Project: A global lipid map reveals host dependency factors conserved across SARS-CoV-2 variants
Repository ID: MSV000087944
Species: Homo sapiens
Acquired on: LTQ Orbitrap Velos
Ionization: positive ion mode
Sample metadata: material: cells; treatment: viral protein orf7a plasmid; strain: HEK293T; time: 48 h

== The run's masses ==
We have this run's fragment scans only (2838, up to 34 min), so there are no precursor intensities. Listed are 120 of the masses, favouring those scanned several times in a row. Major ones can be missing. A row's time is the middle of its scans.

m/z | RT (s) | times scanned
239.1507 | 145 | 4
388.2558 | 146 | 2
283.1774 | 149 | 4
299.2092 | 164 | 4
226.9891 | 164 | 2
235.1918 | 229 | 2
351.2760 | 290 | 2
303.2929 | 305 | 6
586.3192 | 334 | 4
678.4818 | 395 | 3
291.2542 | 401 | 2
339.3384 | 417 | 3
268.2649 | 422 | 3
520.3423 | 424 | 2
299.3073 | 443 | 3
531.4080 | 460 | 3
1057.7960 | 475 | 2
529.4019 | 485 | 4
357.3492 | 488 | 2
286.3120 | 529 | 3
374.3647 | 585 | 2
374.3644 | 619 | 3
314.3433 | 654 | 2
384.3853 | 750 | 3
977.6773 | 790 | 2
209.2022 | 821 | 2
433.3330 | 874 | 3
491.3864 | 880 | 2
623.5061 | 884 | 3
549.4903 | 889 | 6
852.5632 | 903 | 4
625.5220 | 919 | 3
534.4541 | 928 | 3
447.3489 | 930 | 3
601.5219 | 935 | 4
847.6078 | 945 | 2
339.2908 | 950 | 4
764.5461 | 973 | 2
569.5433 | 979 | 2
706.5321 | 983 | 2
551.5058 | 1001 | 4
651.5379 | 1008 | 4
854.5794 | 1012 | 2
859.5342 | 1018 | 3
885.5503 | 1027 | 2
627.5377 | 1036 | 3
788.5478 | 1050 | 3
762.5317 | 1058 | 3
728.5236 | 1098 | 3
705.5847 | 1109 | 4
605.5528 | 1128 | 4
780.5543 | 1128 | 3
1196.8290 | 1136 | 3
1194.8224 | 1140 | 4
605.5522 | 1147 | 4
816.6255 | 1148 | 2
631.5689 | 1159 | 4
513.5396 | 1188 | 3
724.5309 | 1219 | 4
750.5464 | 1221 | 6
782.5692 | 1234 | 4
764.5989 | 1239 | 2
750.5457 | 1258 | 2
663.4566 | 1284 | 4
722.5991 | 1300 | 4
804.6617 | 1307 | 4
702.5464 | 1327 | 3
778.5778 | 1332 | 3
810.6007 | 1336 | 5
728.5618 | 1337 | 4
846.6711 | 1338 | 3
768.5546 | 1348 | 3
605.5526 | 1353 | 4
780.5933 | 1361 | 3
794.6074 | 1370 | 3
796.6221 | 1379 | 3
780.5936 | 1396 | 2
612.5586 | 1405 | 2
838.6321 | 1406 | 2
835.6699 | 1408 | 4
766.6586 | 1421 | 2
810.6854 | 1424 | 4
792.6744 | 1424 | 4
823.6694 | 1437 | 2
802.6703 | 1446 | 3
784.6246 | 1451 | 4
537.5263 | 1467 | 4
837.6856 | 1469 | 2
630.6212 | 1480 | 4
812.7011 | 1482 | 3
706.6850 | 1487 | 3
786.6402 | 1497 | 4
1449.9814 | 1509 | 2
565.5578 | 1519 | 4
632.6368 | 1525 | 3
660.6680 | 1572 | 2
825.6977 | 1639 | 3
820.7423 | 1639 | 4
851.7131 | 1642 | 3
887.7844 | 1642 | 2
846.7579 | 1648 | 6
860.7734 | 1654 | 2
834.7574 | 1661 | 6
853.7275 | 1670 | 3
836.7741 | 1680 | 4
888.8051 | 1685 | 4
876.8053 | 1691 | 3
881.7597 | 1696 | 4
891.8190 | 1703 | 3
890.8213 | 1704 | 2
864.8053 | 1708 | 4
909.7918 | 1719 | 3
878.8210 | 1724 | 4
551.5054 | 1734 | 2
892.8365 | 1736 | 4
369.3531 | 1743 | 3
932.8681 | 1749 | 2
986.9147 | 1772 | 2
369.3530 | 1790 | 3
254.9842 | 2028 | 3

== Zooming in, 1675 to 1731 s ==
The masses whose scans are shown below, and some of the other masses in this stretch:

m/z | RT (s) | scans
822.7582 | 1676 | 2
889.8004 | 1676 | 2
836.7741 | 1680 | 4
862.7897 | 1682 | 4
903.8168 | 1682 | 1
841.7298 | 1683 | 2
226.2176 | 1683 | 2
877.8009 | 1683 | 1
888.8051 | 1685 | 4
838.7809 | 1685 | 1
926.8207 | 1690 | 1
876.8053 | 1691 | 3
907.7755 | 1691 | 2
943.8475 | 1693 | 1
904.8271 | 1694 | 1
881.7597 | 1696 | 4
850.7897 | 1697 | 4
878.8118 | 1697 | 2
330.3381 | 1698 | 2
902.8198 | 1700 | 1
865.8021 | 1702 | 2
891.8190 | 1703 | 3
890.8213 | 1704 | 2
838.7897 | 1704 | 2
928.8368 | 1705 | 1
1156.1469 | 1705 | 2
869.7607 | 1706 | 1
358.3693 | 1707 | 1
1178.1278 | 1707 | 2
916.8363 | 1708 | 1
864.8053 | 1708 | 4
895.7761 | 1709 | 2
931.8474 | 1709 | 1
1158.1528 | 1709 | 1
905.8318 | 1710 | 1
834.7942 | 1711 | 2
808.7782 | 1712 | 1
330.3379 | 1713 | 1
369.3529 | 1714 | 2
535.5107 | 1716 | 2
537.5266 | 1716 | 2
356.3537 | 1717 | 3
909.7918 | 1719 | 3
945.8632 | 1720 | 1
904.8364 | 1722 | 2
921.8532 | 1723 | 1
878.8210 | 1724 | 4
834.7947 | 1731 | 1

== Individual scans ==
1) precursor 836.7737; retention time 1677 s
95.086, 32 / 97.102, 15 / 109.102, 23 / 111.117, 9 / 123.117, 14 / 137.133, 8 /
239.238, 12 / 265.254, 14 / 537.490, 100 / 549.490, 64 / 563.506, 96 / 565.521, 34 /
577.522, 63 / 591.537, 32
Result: triacylglycerol; TG 49:1; C52H98O6; [M+NH4]+. Only the total of carbons and double bonds is known.
Assigned peaks: m/z 95.086 C7H11+; m/z 97.102 C7H13+; m/z 109.102 C8H13+; m/z 111.117 C8H15+; m/z 123.117 C9H15+; m/z 137.133 C10H17+; m/z 239.238 C16H31O+; m/z 265.254 C18H33O+; m/z 537.490 C34H65O4+; m/z 549.490 C35H65O4+; m/z 563.506 C36H67O4+; m/z 565.521 C36H69O4+; m/z 577.522 C37H69O4+; m/z 591.537 C38H71O4+

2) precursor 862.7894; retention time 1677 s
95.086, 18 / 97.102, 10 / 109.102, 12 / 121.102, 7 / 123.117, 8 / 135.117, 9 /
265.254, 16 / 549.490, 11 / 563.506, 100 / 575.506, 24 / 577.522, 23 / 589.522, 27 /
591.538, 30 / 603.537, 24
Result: Lipid: TG 51:2 (C54H100O6, [M+NH4]+). Only the total of carbons and double bonds is known.
Assigned peaks: m/z 95.086 C7H11+; m/z 97.102 C7H13+; m/z 109.102 C8H13+; m/z 121.102 C9H13+; m/z 123.117 C9H15+; m/z 135.117 C10H15+; m/z 265.254 C18H33O+; m/z 549.490 C35H65O4+; m/z 563.506 C36H67O4+; m/z 575.506 C37H67O4+; m/z 577.522 C37H69O4+; m/z 589.522 C38H69O4+; m/z 591.538 C38H71O4+; m/z 603.537 C39H71O4+

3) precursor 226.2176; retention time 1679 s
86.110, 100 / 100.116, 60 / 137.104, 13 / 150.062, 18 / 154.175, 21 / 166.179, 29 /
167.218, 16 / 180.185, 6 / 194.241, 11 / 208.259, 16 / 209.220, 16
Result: Ion formula probably C14H28NO+. Much of the strong signal is not assigned to this ion.

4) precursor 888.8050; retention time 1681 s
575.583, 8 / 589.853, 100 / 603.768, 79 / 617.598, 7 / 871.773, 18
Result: Ion formula probably C56H106NO6+. Much of the strong signal is not assigned to this ion.

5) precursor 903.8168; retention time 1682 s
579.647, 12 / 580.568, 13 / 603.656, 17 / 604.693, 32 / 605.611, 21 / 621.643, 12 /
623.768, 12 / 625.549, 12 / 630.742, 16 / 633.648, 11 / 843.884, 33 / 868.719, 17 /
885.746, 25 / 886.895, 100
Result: Ion formula probably C56H107N2O6+. Another ion of the same compound would help confirm this.

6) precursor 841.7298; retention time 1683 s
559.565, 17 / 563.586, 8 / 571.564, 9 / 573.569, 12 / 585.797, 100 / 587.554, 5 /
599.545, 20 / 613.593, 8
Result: Appears at about the same time as scan 1, and together they fit one molecule, C52H98O6, as [M+NH4]+ there and [M+Na]+ here. So this ion is probably C52H98NaO6+.

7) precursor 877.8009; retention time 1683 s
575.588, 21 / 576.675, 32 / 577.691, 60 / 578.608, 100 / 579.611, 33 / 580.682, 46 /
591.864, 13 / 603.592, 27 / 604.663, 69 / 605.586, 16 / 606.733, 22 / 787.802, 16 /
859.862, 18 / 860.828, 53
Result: Ion formula probably C54H105N2O6+. This scan alone may not settle the call.

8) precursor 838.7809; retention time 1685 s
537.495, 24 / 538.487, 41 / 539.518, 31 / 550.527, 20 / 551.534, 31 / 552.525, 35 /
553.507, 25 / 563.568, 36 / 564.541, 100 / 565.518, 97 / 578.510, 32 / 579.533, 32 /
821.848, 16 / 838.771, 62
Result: Ion formula probably C52H102NO6+. What was isolated is the M+2 isotope of that ion.

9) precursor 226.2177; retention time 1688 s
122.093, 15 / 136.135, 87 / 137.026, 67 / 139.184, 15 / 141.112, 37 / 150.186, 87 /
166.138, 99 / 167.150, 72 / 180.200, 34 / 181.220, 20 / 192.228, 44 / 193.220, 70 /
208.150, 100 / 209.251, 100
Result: Ion formula probably C14H28NO+. This scan alone may not settle the call. Much of the strong signal is not assigned to this ion.

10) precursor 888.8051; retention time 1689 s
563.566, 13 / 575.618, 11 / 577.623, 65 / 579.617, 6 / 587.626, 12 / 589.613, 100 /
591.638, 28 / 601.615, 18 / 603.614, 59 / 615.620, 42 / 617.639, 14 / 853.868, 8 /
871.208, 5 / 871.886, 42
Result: Ion formula probably C56H106NO6+.

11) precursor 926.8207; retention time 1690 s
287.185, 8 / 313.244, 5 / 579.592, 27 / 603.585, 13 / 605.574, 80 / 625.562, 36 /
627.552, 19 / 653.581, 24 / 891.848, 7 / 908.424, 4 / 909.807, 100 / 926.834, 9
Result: Ion formula probably C59H108NO6+. This scan alone may not settle the call.

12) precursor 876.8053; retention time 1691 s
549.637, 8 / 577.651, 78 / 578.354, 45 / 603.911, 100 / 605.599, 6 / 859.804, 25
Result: Ion formula probably C55H106NO6+. Much of the strong signal is not assigned to this ion.

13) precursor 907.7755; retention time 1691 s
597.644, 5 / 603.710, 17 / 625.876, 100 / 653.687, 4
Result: Ion formula C57H104NaO6+; adduct and structure open. This scan alone may not settle the call. Much of the strong signal is not assigned to this ion.

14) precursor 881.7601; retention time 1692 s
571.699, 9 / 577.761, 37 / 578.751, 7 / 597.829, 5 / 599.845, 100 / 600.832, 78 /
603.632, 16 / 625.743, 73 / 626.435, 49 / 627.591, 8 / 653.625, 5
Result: Ion formula C55H102NaO6+; adduct and structure open. This scan alone may not settle the call. Much of the strong signal is not assigned to this ion.

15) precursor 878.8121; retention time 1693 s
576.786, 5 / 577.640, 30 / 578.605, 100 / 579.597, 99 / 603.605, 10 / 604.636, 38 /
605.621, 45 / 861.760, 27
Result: Ion formula C55H106NO6+; adduct and structure open. What was isolated is the M+2 isotope of that ion.

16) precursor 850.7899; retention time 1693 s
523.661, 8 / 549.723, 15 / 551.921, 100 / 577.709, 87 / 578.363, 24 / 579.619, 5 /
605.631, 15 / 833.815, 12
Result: Ion formula probably C53H104NO6+. This scan alone may not settle the call. Much of the strong signal is not assigned to this ion.

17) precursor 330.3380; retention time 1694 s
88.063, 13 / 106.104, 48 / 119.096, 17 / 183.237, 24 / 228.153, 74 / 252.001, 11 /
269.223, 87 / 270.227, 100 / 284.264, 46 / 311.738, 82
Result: Ion formula probably C20H44NO2+. Much of the strong signal is not assigned to this ion.

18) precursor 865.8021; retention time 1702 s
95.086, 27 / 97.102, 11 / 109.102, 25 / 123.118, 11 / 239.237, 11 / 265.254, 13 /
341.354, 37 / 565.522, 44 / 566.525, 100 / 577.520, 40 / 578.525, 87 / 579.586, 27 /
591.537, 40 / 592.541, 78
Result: Ion formula probably C53H105N2O6+. This scan alone may not settle the call.
Assigned peaks: m/z 95.086 C7H11+; m/z 97.102 C7H13+; m/z 109.102 C8H13+; m/z 123.118 C9H15+; m/z 239.237 C16H31O+; m/z 265.254 C18H33O+; m/z 341.354 C21H45N2O+; m/z 565.522 C36H69O4+; m/z 577.520 C37H69O4+; m/z 579.586 C37H75N2O2+; m/z 591.537 C38H71O4+

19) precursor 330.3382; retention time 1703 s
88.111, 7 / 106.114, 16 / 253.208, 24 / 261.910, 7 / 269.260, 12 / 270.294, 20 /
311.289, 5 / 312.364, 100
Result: Ion formula probably C20H44NO2+. Much of the strong signal is not assigned to this ion.

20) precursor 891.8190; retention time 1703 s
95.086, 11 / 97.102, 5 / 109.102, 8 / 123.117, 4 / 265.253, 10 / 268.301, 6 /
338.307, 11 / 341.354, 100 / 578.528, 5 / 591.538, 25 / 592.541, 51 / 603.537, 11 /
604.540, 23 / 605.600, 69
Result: By mass alone: 109.102 C8H13+, 97.102 C7H13+, 95.086 C7H11+. Formula: undetermined. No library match.

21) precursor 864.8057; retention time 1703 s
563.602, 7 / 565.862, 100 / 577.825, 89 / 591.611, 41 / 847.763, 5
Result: Ion formula C54H106NO6+; adduct and structure open. This scan alone may not settle the call. Much of the strong signal is not assigned to this ion.

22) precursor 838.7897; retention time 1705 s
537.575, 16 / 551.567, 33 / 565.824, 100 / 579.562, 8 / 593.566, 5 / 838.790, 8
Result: Ion formula C52H104NO6+; adduct and structure open. Much of the strong signal is not assigned to this ion.

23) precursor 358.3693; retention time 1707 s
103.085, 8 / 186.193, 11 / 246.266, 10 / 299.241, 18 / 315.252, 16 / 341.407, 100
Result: Ion formula probably C22H48NO2+.

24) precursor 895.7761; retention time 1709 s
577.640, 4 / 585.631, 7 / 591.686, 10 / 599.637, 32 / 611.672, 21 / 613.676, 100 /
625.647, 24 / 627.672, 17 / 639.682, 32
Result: Ion formula C56H104NaO6+; adduct and structure open. This scan alone may not settle the call.

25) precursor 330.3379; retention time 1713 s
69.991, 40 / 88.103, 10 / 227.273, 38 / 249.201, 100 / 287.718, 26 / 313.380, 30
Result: Ion formula C20H44NO2+; adduct and structure open. Much of the strong signal is not assigned to this ion.

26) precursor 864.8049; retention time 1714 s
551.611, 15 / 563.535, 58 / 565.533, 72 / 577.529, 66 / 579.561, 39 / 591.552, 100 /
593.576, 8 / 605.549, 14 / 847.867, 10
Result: Ion formula C54H106NO6+; adduct and structure open.

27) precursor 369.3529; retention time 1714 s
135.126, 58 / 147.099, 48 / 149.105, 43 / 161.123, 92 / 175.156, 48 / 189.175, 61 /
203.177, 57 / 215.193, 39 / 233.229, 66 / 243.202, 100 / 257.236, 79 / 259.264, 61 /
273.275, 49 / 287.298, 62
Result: Ion formula C27H45+; adduct and structure open. This scan alone may not settle the call. Much of the strong signal is not assigned to this ion.

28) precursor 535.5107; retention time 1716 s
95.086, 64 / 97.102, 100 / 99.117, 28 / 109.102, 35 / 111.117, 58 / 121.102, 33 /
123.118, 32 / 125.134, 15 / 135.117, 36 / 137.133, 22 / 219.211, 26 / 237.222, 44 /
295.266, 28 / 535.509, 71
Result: Ion formula probably C35H67O3+.
Assigned peaks: m/z 95.086 C7H11+; m/z 97.102 C7H13+; m/z 99.117 C7H15+; m/z 109.102 C8H13+; m/z 111.117 C8H15+; m/z 121.102 C9H13+; m/z 123.118 C9H15+; m/z 125.134 C9H17+; m/z 135.117 C10H15+; m/z 137.133 C10H17+; m/z 219.211 C16H27+; m/z 237.222 C16H29O+; m/z 535.509 precursor

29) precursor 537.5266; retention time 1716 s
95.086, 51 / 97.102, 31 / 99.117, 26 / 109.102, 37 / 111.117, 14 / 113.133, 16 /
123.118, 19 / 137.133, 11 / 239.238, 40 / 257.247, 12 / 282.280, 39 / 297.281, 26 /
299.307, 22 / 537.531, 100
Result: By mass alone: 137.133 C10H17+, 123.118 C9H15+, 113.133 C8H17+, 111.117 C8H15+, 109.102 C8H13+, 99.117 C7H15+, 97.102 C7H13+, 95.086 C7H11+. Formula: undetermined. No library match.

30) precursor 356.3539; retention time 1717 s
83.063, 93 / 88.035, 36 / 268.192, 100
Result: Ion formula C22H46NO2+; adduct and structure open.

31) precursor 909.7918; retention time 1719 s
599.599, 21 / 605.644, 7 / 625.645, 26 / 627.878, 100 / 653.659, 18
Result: Ion formula C57H106NaO6+; adduct and structure open. This scan alone may not settle the call.

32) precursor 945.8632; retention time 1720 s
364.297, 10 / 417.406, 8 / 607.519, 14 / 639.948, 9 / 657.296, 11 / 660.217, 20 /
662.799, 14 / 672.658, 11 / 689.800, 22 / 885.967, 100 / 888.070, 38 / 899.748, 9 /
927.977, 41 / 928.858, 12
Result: Ion formula probably C59H113N2O6+. Another ion of the same compound would help confirm this.

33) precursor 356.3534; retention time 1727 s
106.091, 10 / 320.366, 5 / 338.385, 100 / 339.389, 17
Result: Ion formula probably C22H46NO2+. Much of the strong signal is not assigned to this ion.

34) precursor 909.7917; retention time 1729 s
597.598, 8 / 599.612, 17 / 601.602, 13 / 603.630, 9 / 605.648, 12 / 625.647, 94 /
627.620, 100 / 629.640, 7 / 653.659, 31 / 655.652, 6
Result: Ion formula C57H106NaO6+; adduct and structure open. This scan alone may not settle the call.

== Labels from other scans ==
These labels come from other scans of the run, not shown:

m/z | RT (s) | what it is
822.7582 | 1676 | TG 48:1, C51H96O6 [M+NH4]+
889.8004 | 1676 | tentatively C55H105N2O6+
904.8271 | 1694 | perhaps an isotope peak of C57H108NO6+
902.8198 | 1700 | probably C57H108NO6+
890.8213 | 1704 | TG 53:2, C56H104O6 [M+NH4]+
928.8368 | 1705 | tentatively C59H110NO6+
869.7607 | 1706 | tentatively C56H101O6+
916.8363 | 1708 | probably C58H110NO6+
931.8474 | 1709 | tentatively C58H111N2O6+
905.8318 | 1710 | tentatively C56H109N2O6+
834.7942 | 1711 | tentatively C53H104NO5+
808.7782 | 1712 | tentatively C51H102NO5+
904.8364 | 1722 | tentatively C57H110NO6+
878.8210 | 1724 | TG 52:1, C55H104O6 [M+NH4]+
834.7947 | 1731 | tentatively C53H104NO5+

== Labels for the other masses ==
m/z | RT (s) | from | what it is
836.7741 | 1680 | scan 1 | TG 49:1, C52H98O6 [M+NH4]+
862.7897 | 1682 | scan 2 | TG 51:2, C54H100O6 [M+NH4]+
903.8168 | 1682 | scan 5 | tentatively C56H107N2O6+
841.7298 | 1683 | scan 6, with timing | probably [M+Na]+ of the molecule that gives 836.7741 (TG 49:1)
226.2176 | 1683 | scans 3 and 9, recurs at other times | tentatively C14H28NO+ (the spectrum may be mixed) (perhaps background, or a peak's tail)
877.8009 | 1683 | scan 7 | tentatively C54H105N2O6+
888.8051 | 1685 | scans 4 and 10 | tentatively C56H106NO6+ (the spectrum may be mixed)
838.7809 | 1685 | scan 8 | perhaps an isotope peak of C52H102NO6+
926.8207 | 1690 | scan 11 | tentatively C59H108NO6+
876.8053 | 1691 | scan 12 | tentatively C55H106NO6+ (the spectrum may be mixed)
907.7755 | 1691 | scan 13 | probably C57H104NaO6+ (the spectrum may be mixed)
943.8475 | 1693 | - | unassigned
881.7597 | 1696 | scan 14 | probably C55H102NaO6+ (the spectrum may be mixed)
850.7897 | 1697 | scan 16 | tentatively C53H104NO6+ (the spectrum may be mixed)
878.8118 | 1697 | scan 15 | perhaps an isotope peak of C55H106NO6+
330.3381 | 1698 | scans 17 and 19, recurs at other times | tentatively C20H44NO2+ (the spectrum may be mixed) (perhaps background, or a peak's tail)
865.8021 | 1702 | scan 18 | tentatively C53H105N2O6+
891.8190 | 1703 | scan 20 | unassigned
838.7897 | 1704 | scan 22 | probably C52H104NO6+ (the spectrum may be mixed)
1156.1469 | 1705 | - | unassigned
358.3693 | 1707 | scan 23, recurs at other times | tentatively C22H48NO2+ (perhaps background, or a peak's tail)
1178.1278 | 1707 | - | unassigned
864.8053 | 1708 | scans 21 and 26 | probably C54H106NO6+ (the spectrum may be mixed)
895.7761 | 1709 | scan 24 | probably C56H104NaO6+
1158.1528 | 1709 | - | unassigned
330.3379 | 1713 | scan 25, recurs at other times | probably C20H44NO2+ (the spectrum may be mixed) (perhaps background, or a peak's tail)
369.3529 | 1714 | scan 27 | probably C27H45+ (the spectrum may be mixed)
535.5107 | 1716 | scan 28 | tentatively C35H67O3+
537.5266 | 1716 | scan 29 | unassigned
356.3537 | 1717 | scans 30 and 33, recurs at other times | probably C22H46NO2+ (perhaps background, or a peak's tail)
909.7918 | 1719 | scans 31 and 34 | probably C57H106NaO6+
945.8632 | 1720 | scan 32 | tentatively C59H113N2O6+
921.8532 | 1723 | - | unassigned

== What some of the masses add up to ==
- At 1680 s, 2 masses probably come from one molecule, TG 49:1 (C52H98O6): 836.7741 [M+NH4]+ and 841.7298 [M+Na]+.